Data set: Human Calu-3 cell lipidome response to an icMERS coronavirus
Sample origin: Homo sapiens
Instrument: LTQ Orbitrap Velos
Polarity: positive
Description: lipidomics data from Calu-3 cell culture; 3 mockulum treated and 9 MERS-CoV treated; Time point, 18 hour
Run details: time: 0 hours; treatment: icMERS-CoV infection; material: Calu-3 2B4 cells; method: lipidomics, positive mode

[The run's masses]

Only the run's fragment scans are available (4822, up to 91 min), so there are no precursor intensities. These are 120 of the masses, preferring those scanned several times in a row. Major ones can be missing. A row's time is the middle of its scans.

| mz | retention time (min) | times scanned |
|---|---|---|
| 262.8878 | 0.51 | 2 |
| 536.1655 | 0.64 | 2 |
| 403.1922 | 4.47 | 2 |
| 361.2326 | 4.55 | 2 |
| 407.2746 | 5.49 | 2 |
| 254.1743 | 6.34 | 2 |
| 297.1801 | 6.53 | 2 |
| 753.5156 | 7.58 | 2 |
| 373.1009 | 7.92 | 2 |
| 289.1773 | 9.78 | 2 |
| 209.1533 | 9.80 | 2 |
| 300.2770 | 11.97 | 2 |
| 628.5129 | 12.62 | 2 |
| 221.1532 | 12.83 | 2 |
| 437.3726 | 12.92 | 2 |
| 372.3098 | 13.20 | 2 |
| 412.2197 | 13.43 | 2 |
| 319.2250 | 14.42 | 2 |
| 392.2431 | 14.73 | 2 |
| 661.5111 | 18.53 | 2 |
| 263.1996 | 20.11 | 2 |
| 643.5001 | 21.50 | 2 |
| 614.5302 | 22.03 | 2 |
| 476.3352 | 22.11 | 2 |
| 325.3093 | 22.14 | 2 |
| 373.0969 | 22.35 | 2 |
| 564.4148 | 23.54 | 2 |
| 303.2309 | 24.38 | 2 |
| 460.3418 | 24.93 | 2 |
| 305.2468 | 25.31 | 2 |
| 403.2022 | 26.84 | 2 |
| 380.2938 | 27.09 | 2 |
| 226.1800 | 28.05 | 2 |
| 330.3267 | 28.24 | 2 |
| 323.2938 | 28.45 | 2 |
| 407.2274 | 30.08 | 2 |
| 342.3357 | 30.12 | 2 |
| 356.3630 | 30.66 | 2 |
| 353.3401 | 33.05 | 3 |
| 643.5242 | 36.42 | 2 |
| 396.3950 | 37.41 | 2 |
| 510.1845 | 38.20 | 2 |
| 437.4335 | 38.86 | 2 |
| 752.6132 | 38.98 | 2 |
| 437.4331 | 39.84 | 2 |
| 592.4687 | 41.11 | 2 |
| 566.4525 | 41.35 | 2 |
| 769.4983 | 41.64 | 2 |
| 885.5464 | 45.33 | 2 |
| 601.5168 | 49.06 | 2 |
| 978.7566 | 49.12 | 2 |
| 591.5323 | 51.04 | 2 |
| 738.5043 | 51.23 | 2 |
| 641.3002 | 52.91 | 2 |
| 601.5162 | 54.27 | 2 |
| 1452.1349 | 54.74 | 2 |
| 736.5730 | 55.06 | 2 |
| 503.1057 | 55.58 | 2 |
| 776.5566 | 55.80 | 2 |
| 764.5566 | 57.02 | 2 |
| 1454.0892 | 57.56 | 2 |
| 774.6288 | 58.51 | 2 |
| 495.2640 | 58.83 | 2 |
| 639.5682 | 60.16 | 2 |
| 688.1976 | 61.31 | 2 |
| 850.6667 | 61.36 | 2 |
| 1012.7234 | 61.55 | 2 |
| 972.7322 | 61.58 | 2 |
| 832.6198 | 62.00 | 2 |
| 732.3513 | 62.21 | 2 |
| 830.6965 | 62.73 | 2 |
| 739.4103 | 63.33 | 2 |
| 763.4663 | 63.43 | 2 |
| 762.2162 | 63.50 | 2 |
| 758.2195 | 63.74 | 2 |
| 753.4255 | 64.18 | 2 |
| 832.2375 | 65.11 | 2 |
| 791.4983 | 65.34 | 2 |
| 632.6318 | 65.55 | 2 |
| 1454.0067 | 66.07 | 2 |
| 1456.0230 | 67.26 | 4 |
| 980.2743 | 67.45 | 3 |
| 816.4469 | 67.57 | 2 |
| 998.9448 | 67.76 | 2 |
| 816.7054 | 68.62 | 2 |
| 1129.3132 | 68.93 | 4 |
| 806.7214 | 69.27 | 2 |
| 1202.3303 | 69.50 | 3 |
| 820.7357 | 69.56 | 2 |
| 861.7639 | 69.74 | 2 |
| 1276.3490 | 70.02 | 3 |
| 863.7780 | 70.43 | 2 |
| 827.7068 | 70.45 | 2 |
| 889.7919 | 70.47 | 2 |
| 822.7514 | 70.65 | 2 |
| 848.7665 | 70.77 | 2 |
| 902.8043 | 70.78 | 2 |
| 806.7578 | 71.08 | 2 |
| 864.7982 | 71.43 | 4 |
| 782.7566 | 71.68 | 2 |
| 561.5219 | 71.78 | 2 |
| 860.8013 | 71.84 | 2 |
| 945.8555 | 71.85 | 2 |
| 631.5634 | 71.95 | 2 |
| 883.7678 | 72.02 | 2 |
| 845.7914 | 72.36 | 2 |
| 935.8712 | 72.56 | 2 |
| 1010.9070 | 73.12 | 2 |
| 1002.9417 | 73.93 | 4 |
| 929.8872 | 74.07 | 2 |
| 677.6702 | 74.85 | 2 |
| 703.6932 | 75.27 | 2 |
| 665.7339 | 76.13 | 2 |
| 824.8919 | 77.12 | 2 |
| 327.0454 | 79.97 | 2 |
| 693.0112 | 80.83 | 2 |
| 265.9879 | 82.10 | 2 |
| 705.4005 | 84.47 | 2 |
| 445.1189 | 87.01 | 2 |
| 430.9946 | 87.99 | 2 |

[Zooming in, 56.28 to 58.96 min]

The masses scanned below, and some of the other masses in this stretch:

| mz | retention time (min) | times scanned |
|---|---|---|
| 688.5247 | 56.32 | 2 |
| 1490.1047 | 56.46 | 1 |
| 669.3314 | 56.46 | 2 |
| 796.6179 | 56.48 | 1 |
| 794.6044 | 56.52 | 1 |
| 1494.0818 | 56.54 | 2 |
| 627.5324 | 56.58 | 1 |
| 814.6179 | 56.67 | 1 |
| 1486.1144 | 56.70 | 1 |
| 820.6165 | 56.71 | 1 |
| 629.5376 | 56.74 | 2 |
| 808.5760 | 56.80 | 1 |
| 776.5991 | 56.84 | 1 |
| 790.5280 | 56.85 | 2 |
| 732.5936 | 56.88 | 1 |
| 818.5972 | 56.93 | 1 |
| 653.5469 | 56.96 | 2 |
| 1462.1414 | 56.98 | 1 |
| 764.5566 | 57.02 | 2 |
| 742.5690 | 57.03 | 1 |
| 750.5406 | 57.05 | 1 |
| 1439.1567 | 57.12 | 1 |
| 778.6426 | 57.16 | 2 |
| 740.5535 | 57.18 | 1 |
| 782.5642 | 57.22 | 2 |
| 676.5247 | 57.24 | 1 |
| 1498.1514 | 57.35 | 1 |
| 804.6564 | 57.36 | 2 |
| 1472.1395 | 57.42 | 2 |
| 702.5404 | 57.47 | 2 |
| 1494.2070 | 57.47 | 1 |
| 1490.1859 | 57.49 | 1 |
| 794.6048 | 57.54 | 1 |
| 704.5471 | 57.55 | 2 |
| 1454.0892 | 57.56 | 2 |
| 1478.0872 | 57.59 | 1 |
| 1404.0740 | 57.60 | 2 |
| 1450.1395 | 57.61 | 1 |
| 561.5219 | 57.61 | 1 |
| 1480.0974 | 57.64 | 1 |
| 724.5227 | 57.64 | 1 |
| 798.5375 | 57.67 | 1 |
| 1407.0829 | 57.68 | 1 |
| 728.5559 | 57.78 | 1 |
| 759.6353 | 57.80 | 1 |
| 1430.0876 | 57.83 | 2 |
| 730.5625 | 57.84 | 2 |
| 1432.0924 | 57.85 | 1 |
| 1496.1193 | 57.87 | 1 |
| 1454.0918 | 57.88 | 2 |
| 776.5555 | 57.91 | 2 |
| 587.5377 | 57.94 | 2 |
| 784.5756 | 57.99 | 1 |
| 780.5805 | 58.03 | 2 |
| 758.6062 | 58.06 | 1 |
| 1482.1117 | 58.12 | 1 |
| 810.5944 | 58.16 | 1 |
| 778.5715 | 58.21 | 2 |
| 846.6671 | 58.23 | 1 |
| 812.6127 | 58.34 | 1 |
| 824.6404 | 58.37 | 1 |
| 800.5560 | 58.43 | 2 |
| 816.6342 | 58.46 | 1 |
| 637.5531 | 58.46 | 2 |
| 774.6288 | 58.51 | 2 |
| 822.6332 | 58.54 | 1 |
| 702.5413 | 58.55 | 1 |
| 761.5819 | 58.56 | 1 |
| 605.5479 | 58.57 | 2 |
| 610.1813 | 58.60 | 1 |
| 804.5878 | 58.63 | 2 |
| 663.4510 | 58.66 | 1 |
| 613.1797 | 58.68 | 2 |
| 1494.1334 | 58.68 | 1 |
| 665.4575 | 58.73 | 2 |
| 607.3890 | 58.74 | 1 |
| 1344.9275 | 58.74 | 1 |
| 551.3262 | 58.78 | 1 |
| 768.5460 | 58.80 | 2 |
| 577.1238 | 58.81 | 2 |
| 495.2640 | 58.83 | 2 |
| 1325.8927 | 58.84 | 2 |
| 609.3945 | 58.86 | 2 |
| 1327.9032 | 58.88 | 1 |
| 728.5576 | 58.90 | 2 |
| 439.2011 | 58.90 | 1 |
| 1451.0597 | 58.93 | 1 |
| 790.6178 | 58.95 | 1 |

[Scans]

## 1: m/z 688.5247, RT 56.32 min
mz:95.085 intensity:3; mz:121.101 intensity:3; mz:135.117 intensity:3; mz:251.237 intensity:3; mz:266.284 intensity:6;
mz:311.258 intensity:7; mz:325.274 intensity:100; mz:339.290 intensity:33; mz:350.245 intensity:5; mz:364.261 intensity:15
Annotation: Ion C38H75NO7P+, likely [M+H]+ of C38H74NO7P; structure open. Likely class: Glycerophospholipids.
Annotated peaks:
  m/z 364.261 C18H39NO4P+
  m/z 350.245 C17H37NO4P+
  m/z 339.290 C21H39O3+
  m/z 325.274 C20H37O3+
  m/z 311.258 C19H35O3+
  m/z 266.284 C18H36N+

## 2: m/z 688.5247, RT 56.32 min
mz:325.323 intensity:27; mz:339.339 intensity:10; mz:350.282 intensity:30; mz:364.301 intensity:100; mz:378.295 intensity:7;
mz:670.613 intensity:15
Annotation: Ion C38H75NO7P+, likely [M+H]+ of C38H74NO7P; structure open. Likely class: Glycerophospholipids. A better scan would help confirm this.
Annotated peaks:
  m/z 364.301 C26H38N+
  m/z 350.282 C18H41NO3P+

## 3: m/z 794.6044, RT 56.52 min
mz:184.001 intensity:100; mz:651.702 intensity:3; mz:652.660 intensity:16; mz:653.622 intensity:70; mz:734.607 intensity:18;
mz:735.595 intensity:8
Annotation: Ion formula probably C46H85NO7P+. A better scan would help confirm this.
Annotated peaks:
  m/z 653.622 C45H81O2+
  m/z 184.001 C3H7NO6P+

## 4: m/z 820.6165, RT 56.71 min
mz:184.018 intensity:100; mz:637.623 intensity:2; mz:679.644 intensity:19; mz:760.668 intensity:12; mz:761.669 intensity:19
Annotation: Ion formula probably C48H87NO7P+. A better scan would help confirm this. Some main peaks are unassigned, so the spectrum may be mixed.

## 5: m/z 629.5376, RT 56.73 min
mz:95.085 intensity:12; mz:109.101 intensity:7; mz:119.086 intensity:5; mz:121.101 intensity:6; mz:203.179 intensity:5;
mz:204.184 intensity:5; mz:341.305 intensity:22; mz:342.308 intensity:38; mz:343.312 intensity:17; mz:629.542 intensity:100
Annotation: Ion formula probably C41H71O4+. The selected precursor is its M+2 isotope peak.

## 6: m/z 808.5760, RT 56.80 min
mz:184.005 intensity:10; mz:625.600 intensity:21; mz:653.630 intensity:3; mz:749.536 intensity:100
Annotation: Ion formula probably C44H84NNaO8P+. A better scan would help confirm this.
Annotated peaks:
  m/z 749.536 C41H77NNaO7P+•

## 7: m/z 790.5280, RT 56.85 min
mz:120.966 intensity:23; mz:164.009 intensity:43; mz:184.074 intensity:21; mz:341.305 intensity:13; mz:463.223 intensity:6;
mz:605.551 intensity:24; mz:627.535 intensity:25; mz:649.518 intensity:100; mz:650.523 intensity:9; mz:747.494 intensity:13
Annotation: A weak lead: PE 38:4, C43H78NO8P, [M+Na]+.
Annotated peaks:
  m/z 747.494 C41H73NaO8P+
  m/z 605.551 C39H73O4+
  m/z 463.223 C23H37NaO6P+
  m/z 341.305 C21H41O3+
  m/z 164.009 C2H8NNaO4P+

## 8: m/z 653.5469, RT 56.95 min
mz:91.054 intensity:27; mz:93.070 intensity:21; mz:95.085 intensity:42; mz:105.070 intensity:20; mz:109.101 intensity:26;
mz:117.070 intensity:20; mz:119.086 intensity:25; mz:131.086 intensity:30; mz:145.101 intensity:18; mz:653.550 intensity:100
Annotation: The ion is C43H73O4+. Likely class: Glycerolipids.
Annotated peaks:
  m/z 653.550 precursor
  m/z 145.101 C11H13+
  m/z 131.086 C10H11+
  m/z 119.086 C9H11+
  m/z 117.070 C9H9+
  m/z 109.101 C8H13+
  m/z 105.070 C8H9+
  m/z 95.085 C7H11+
  m/z 93.070 C7H9+
  m/z 91.054 C7H7+

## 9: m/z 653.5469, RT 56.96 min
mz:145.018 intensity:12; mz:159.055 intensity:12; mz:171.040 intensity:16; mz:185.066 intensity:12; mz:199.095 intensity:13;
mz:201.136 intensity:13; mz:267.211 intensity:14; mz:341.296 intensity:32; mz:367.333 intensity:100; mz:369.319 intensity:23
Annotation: The ion is C43H73O4+. A better scan would help confirm this.

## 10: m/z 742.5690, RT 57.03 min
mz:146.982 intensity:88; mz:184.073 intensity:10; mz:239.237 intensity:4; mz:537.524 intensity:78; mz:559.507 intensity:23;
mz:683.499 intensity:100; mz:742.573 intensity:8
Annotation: Ion formula probably C40H82NNaO7P+. Likely class: Glycerophospholipids.
Annotated peaks:
  m/z 742.573 precursor
  m/z 683.499 C37H73NaO7P+
  m/z 537.524 C35H69O3+
  m/z 146.982 C2H5NaO4P+

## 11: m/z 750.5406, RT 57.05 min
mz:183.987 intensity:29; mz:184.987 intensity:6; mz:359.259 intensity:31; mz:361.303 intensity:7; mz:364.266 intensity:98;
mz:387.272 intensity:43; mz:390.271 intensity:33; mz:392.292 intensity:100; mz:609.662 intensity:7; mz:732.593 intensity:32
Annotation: Ion formula probably C43H77NO7P+. A better scan would help confirm this.

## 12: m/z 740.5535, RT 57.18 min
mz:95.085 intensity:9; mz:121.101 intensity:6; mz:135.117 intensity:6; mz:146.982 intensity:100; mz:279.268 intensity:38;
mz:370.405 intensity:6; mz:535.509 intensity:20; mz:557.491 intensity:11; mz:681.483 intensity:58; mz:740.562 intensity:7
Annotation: Ion C40H80NNaO7P+, likely [M+Na]+ of C40H80NO7P; structure open. Likely class: Glycerophospholipids.
Annotated peaks:
  m/z 740.562 precursor
  m/z 681.483 C37H71NaO7P+
  m/z 370.405 C24H52NO+
  m/z 279.268 C19H35O+
  m/z 146.982 C2H5NaO4P+
  m/z 135.117 C10H15+
  m/z 121.101 C9H13+
  m/z 95.085 C7H11+

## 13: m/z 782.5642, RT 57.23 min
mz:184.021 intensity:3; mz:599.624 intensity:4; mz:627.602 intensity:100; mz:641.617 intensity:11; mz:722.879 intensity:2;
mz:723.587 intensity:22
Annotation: Ion formula probably C42H82NNaO8P+. Likely class: Glycerophospholipids. A better scan would help confirm this.
Annotated peaks:
  m/z 627.602 C41H80NaO2+

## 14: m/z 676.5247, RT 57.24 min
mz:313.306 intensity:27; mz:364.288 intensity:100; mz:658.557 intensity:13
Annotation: The ion is C37H75NO7P+. Likely class: Glycerophospholipids. A better scan would help confirm this.

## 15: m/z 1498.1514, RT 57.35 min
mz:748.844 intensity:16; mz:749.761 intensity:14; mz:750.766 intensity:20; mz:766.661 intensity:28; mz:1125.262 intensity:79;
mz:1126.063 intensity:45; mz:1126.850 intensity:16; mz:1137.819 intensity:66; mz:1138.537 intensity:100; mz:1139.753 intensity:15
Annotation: Ion formula probably C82H164NO17P2+. The selected precursor is its M+1 isotope peak.

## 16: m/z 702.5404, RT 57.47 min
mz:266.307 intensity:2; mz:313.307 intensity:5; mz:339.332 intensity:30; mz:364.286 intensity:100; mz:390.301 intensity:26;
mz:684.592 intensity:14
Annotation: Ion C39H77NO7P+, likely [M+H]+ of C39H76NO7P; structure open. Likely class: Glycerophospholipids. A better scan would help confirm this.
Annotated peaks:
  m/z 364.286 C22H38NO3+

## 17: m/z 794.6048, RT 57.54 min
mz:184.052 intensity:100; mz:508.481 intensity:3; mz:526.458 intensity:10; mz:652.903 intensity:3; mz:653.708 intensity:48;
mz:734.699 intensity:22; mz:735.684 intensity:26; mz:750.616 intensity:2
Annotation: Ion formula probably C46H85NO7P+. A better scan would help confirm this.

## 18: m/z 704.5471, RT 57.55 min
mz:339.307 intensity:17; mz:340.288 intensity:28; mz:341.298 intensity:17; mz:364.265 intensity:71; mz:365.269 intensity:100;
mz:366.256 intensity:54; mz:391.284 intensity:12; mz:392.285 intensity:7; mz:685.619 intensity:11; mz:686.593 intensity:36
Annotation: Ion formula probably C39H77NO7P+. The selected precursor is its M+2 isotope peak.

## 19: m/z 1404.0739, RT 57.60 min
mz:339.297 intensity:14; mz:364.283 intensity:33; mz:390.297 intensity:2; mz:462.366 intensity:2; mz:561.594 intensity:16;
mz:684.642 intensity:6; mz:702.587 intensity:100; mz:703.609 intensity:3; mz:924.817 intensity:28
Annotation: The ion is C78H153N2O14P2+. Another ion of the same compound would help confirm this. Some main peaks are unassigned, so the spectrum may be mixed.

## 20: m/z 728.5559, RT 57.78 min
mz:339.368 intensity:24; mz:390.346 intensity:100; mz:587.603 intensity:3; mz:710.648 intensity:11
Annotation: Ion formula probably C41H79NO7P+. A better scan would help confirm this.

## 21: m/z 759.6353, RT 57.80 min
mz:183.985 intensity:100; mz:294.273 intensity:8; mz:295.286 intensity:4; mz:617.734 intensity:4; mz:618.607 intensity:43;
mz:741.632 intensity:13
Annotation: Ion formula probably C43H88N2O6P+. A better scan would help confirm this. Some main peaks are unassigned, so the spectrum may be mixed.

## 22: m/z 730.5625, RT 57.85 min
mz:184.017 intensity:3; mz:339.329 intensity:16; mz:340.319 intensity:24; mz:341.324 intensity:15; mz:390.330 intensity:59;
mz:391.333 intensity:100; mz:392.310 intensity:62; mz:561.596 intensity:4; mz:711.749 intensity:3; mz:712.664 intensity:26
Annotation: Ion formula probably C41H79NO7P+. The selected precursor is its M+2 isotope peak.

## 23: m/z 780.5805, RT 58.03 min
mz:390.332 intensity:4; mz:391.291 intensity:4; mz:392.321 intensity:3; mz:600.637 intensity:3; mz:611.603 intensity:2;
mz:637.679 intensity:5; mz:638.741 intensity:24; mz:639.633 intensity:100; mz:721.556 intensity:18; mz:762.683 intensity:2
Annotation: Ion formula probably C45H81NO7P+. The selected precursor is its M+2 isotope peak.

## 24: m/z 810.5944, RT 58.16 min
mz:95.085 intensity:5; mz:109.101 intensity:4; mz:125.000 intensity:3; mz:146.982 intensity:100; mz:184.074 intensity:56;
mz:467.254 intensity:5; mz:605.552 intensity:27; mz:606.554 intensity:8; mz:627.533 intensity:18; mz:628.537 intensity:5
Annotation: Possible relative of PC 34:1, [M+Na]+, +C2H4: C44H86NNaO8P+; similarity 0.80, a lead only.

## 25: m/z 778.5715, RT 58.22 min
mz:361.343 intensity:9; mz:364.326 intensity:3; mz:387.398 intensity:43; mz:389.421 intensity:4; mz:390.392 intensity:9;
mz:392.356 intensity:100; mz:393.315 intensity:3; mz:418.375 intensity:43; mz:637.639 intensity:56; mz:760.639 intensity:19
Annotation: The ion is C45H81NO7P+. Likely class: Glycerophospholipids. A better scan would help confirm this.
Annotated peaks:
  m/z 387.398 C28H51+

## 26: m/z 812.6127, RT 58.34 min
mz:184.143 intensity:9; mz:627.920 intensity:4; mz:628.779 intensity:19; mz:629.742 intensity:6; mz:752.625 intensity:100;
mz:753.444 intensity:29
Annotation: Ion formula probably C46H87NO8P+.

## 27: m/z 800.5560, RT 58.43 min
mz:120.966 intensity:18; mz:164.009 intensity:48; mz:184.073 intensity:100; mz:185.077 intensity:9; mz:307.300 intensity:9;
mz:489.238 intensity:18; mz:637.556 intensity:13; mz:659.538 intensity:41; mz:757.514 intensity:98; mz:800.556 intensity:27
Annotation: Ion formula probably C45H80NNaO7P+.
Annotated peaks:
  m/z 800.556 precursor
  m/z 757.514 C43H75NaO7P+
  m/z 637.556 C43H73O3+
  m/z 489.238 C25H39NaO6P+
  m/z 307.300 C21H39O+
  m/z 164.009 C2H8NNaO4P+

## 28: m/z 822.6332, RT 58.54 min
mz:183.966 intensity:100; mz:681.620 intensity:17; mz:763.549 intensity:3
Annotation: Ion formula probably C48H89NO7P+.

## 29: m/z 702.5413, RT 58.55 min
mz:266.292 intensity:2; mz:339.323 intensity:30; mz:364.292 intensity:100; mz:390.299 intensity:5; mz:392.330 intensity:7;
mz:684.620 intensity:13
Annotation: Ion formula probably C39H77NO7P+. A better scan would help confirm this.

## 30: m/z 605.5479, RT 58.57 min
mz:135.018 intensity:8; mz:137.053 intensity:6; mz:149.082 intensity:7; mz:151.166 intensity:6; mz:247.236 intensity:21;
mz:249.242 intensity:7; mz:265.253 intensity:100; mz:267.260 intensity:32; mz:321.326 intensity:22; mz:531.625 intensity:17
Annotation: Ion formula probably C39H73O4+. Likely class: Fatty Acyls.
Annotated peaks:
  m/z 265.253 C18H33O+

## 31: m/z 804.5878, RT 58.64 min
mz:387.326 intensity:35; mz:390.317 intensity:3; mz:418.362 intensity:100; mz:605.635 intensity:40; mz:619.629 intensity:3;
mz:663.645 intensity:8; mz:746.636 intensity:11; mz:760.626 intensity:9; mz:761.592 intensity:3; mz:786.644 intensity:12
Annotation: The ion is C47H83NO7P+. A better scan would help confirm this.

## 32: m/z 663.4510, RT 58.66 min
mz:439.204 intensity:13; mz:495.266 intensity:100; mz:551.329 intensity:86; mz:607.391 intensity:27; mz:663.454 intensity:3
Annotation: [M+H]+ of C42H63O4P; probably Tris(2,4-di-tert-butylphenyl)phosphate, CC(C)(C)c1ccc(OP(=O)(Oc2ccc(C(C)(C)C)cc2C(C)(C)C)Oc2ccc(C(C)(C)C)cc2C(C)(C)C)c(C(C)(C)C)c1 or a near isomer. Likely class: Organic phosphoric acids and derivatives.
Possible structures for C42H63O4P [M+H]+ (probability):
  Tris(2,4-di-tert-butylphenyl)phosphate, CC(C)(C)c1ccc(OP(=O)(Oc2ccc(C(C)(C)C)cc2C(C)(C)C)Oc2ccc(C(C)(C)C)cc2C(C)(C)C)c(C(C)(C)C)c1: 40%
  tris(3,5-ditert-butylphenyl) phosphate, CC(C)(C)c1cc(OP(=O)(Oc2cc(C(C)(C)C)cc(C(C)(C)C)c2)Oc2cc(C(C)(C)C)cc(C(C)(C)C)c2)cc(C(C)(C)C)c1: 4%
  none of these: 56%
Annotated peaks:
  m/z 663.454 precursor
  m/z 607.391 C38H56O4P+
  m/z 551.329 C34H48O4P+
  m/z 495.266 C30H40O4P+
  m/z 439.204 C26H32O4P+

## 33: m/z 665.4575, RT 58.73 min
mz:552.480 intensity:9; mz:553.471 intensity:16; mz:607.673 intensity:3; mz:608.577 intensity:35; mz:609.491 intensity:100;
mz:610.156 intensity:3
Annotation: Ion formula probably C42H64O4P+. The selected precursor is its M+2 isotope peak.

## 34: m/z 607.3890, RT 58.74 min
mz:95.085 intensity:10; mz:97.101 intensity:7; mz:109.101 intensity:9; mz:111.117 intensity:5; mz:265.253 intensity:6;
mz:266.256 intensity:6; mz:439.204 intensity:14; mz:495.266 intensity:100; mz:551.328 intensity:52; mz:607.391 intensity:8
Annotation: Ion C38H56O4P+, likely [M+H]+ of C38H55O4P; structure open.
Possible structures for C38H55O4P [M+H]+ (probability):
  CC(C)(C)c1ccc(OP(=O)(Oc2ccc(C(C)(C)C)cc2C(C)(C)C)Oc2ccc(C(C)(C)C)cc2C(C)(C)C)cc1 (in silico): 15%
  (2-tert-butylphenyl) bis(2,4-ditert-butylphenyl) phosphate, CC(C)(C)c1ccc(OP(=O)(Oc2ccccc2C(C)(C)C)Oc2ccc(C(C)(C)C)cc2C(C)(C)C)c(C(C)(C)C)c1: 6%
  none of these: 79%
Annotated peaks:
  m/z 607.391 precursor
  m/z 551.328 C34H48O4P+
  m/z 495.266 C30H40O4P+
  m/z 439.204 C26H32O4P+
  m/z 265.253 C18H33O+
  m/z 111.117 C8H15+
  m/z 109.101 C8H13+
  m/z 97.101 C7H13+
  m/z 95.085 C7H11+

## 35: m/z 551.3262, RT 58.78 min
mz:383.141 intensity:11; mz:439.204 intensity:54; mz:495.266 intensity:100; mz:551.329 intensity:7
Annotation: Ion C34H48O4P+, likely [M+H]+ of C34H47O4P; structure open.
Possible structures for C34H47O4P [M+H]+ (probability):
  bis(2,4-ditert-butylphenyl) phenyl phosphate, CC(C)(C)c1ccc(OP(=O)(Oc2ccccc2)Oc2ccc(C(C)(C)C)cc2C(C)(C)C)c(C(C)(C)C)c1: 28%
  CC(C)(C)c1ccc(OP(=O)(Oc2ccc(C(C)(C)C)cc2)Oc2ccc(C(C)(C)C)cc2C(C)(C)C)cc1 (in silico): 3%
  none of these: 69%
Annotated peaks:
  m/z 551.329 precursor
  m/z 495.266 C30H40O4P+
  m/z 439.204 C26H32O4P+
  m/z 383.141 C22H24O4P+

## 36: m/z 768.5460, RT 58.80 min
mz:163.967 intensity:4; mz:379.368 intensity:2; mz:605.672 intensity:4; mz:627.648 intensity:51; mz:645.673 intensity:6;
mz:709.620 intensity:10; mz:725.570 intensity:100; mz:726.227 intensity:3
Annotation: The ion is C41H80NNaO8P+. A better scan would help confirm this. Some main peaks are unassigned, so the spectrum may be mixed.

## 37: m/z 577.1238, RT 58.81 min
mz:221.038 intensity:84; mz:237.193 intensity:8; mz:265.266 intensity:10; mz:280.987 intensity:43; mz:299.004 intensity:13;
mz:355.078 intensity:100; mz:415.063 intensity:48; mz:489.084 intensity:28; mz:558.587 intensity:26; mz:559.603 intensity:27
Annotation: Likely siloxane background ion. A better scan would help confirm this.

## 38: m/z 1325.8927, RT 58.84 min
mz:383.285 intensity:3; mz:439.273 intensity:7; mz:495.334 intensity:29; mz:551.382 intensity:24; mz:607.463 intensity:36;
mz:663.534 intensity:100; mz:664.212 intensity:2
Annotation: Ion formula probably C84H127O8P2+. Another ion of the same compound would help confirm this. Some main peaks are unassigned, so the spectrum may be mixed.

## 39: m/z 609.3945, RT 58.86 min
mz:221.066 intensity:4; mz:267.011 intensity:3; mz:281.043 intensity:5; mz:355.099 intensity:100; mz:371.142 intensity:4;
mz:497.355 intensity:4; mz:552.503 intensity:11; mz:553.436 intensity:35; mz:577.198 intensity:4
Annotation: Ion formula probably C38H56O4P+. The selected precursor is its M+2 isotope peak.

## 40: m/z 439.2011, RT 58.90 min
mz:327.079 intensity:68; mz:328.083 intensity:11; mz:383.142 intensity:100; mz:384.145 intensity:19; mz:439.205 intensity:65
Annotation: Ion C26H32O4P+, likely [M+H]+ of C26H31O4P; structure open.
Annotated peaks:
  m/z 439.205 precursor
  m/z 383.142 C22H24O4P+
  m/z 327.079 C18H16O4P+

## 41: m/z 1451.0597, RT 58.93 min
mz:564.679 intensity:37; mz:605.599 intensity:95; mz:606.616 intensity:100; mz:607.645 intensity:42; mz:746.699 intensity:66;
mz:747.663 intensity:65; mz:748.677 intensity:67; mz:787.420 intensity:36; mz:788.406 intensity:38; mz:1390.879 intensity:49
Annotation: Ion formula probably C79H154NO17P2+. A better scan would help confirm this. Some main peaks are unassigned, so the spectrum may be mixed.

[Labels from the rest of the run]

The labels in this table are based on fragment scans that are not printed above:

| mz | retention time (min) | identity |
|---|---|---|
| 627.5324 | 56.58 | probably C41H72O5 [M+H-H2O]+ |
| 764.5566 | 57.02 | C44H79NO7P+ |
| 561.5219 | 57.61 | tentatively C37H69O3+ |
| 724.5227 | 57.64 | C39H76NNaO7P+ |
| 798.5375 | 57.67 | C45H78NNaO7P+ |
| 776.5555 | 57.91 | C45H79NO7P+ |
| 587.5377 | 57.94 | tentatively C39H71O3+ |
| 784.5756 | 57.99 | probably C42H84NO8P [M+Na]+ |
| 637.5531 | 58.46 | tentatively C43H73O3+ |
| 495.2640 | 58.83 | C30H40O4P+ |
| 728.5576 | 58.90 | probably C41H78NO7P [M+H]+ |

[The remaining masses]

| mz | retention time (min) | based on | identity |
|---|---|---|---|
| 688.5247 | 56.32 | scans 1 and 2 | probably C38H74NO7P [M+H]+ |
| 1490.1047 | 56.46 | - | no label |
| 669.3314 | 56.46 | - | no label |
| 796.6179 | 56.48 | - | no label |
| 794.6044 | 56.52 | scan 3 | tentatively C46H85NO7P+ |
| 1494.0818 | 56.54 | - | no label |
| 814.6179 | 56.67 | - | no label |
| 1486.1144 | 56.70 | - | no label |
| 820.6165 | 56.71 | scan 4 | tentatively C48H87NO7P+ (the spectrum may be mixed) |
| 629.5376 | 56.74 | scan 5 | perhaps an isotope peak of C41H71O4+ |
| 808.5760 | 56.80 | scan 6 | tentatively C44H84NNaO8P+ |
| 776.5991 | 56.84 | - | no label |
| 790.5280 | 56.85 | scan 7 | tentatively PE 38:4, C43H78NO8P [M+Na]+ |
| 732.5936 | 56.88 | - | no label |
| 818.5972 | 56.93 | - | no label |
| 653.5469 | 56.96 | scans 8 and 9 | C43H73O4+ |
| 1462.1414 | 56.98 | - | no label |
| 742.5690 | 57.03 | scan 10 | tentatively C40H82NNaO7P+ |
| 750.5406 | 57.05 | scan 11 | tentatively C43H77NO7P+ |
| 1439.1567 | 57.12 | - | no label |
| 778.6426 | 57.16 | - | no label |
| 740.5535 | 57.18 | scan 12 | probably C40H80NO7P [M+Na]+ |
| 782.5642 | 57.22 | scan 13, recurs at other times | tentatively C42H82NNaO8P+ (perhaps background, or a peak's tail) |
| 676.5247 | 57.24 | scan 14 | probably C37H75NO7P+ |
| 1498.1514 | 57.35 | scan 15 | perhaps an isotope peak of C82H164NO17P2+ |
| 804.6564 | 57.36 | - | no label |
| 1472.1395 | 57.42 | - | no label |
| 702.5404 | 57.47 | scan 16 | probably C39H76NO7P [M+H]+ |
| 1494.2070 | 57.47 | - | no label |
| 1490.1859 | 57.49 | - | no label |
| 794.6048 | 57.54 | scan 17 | tentatively C46H85NO7P+ |
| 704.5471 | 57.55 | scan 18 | perhaps an isotope peak of C39H77NO7P+ |
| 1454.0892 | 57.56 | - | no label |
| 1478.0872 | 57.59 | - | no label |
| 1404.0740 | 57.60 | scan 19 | probably C78H153N2O14P2+ (the spectrum may be mixed) |
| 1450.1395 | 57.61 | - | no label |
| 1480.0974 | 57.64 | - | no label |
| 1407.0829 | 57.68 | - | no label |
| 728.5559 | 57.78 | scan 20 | tentatively C41H79NO7P+ |
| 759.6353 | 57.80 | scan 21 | tentatively C43H88N2O6P+ (the spectrum may be mixed) |
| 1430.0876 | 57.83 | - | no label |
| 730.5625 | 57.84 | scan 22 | perhaps an isotope peak of C41H79NO7P+ |
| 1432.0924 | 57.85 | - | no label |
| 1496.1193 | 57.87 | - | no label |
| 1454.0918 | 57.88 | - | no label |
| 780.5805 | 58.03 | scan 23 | perhaps an isotope peak of C45H81NO7P+ |
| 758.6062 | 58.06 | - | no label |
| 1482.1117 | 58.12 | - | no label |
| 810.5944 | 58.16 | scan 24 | no label |
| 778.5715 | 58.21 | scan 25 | probably C45H81NO7P+ |
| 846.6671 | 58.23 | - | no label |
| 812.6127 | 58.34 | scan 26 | tentatively C46H87NO8P+ |
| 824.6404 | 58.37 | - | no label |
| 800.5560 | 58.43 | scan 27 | tentatively C45H80NNaO7P+ |
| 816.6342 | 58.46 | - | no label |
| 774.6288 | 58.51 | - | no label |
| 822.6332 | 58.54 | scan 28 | tentatively C48H89NO7P+ |
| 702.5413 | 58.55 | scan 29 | tentatively C39H77NO7P+ |
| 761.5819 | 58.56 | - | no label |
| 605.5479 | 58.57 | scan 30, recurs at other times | tentatively C39H73O4+ (perhaps background, or a peak's tail) |
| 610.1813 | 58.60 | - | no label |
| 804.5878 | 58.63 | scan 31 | probably C47H83NO7P+ |
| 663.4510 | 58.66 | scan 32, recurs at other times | likely Tris(2,4-di-tert-butylphenyl)phosphate or an isomer, C42H63O4P [M+H]+, usually a lab contaminant (perhaps background, or a peak's tail) |
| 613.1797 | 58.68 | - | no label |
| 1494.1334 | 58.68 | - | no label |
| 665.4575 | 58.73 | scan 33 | perhaps an isotope peak of C42H64O4P+ |
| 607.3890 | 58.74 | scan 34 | probably C38H55O4P [M+H]+ |
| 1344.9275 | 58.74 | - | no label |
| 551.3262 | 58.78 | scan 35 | probably C34H47O4P [M+H]+ |
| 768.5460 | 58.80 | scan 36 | probably C41H80NNaO8P+ (the spectrum may be mixed) |
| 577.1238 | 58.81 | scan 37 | probably a siloxane background ion |
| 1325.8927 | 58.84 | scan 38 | tentatively C84H127O8P2+ (the spectrum may be mixed) |
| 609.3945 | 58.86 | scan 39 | perhaps an isotope peak of C38H56O4P+ |
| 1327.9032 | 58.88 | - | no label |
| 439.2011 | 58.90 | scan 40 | probably C26H31O4P [M+H]+ |
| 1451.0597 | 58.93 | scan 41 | tentatively C79H154NO17P2+ (the spectrum may be mixed) |
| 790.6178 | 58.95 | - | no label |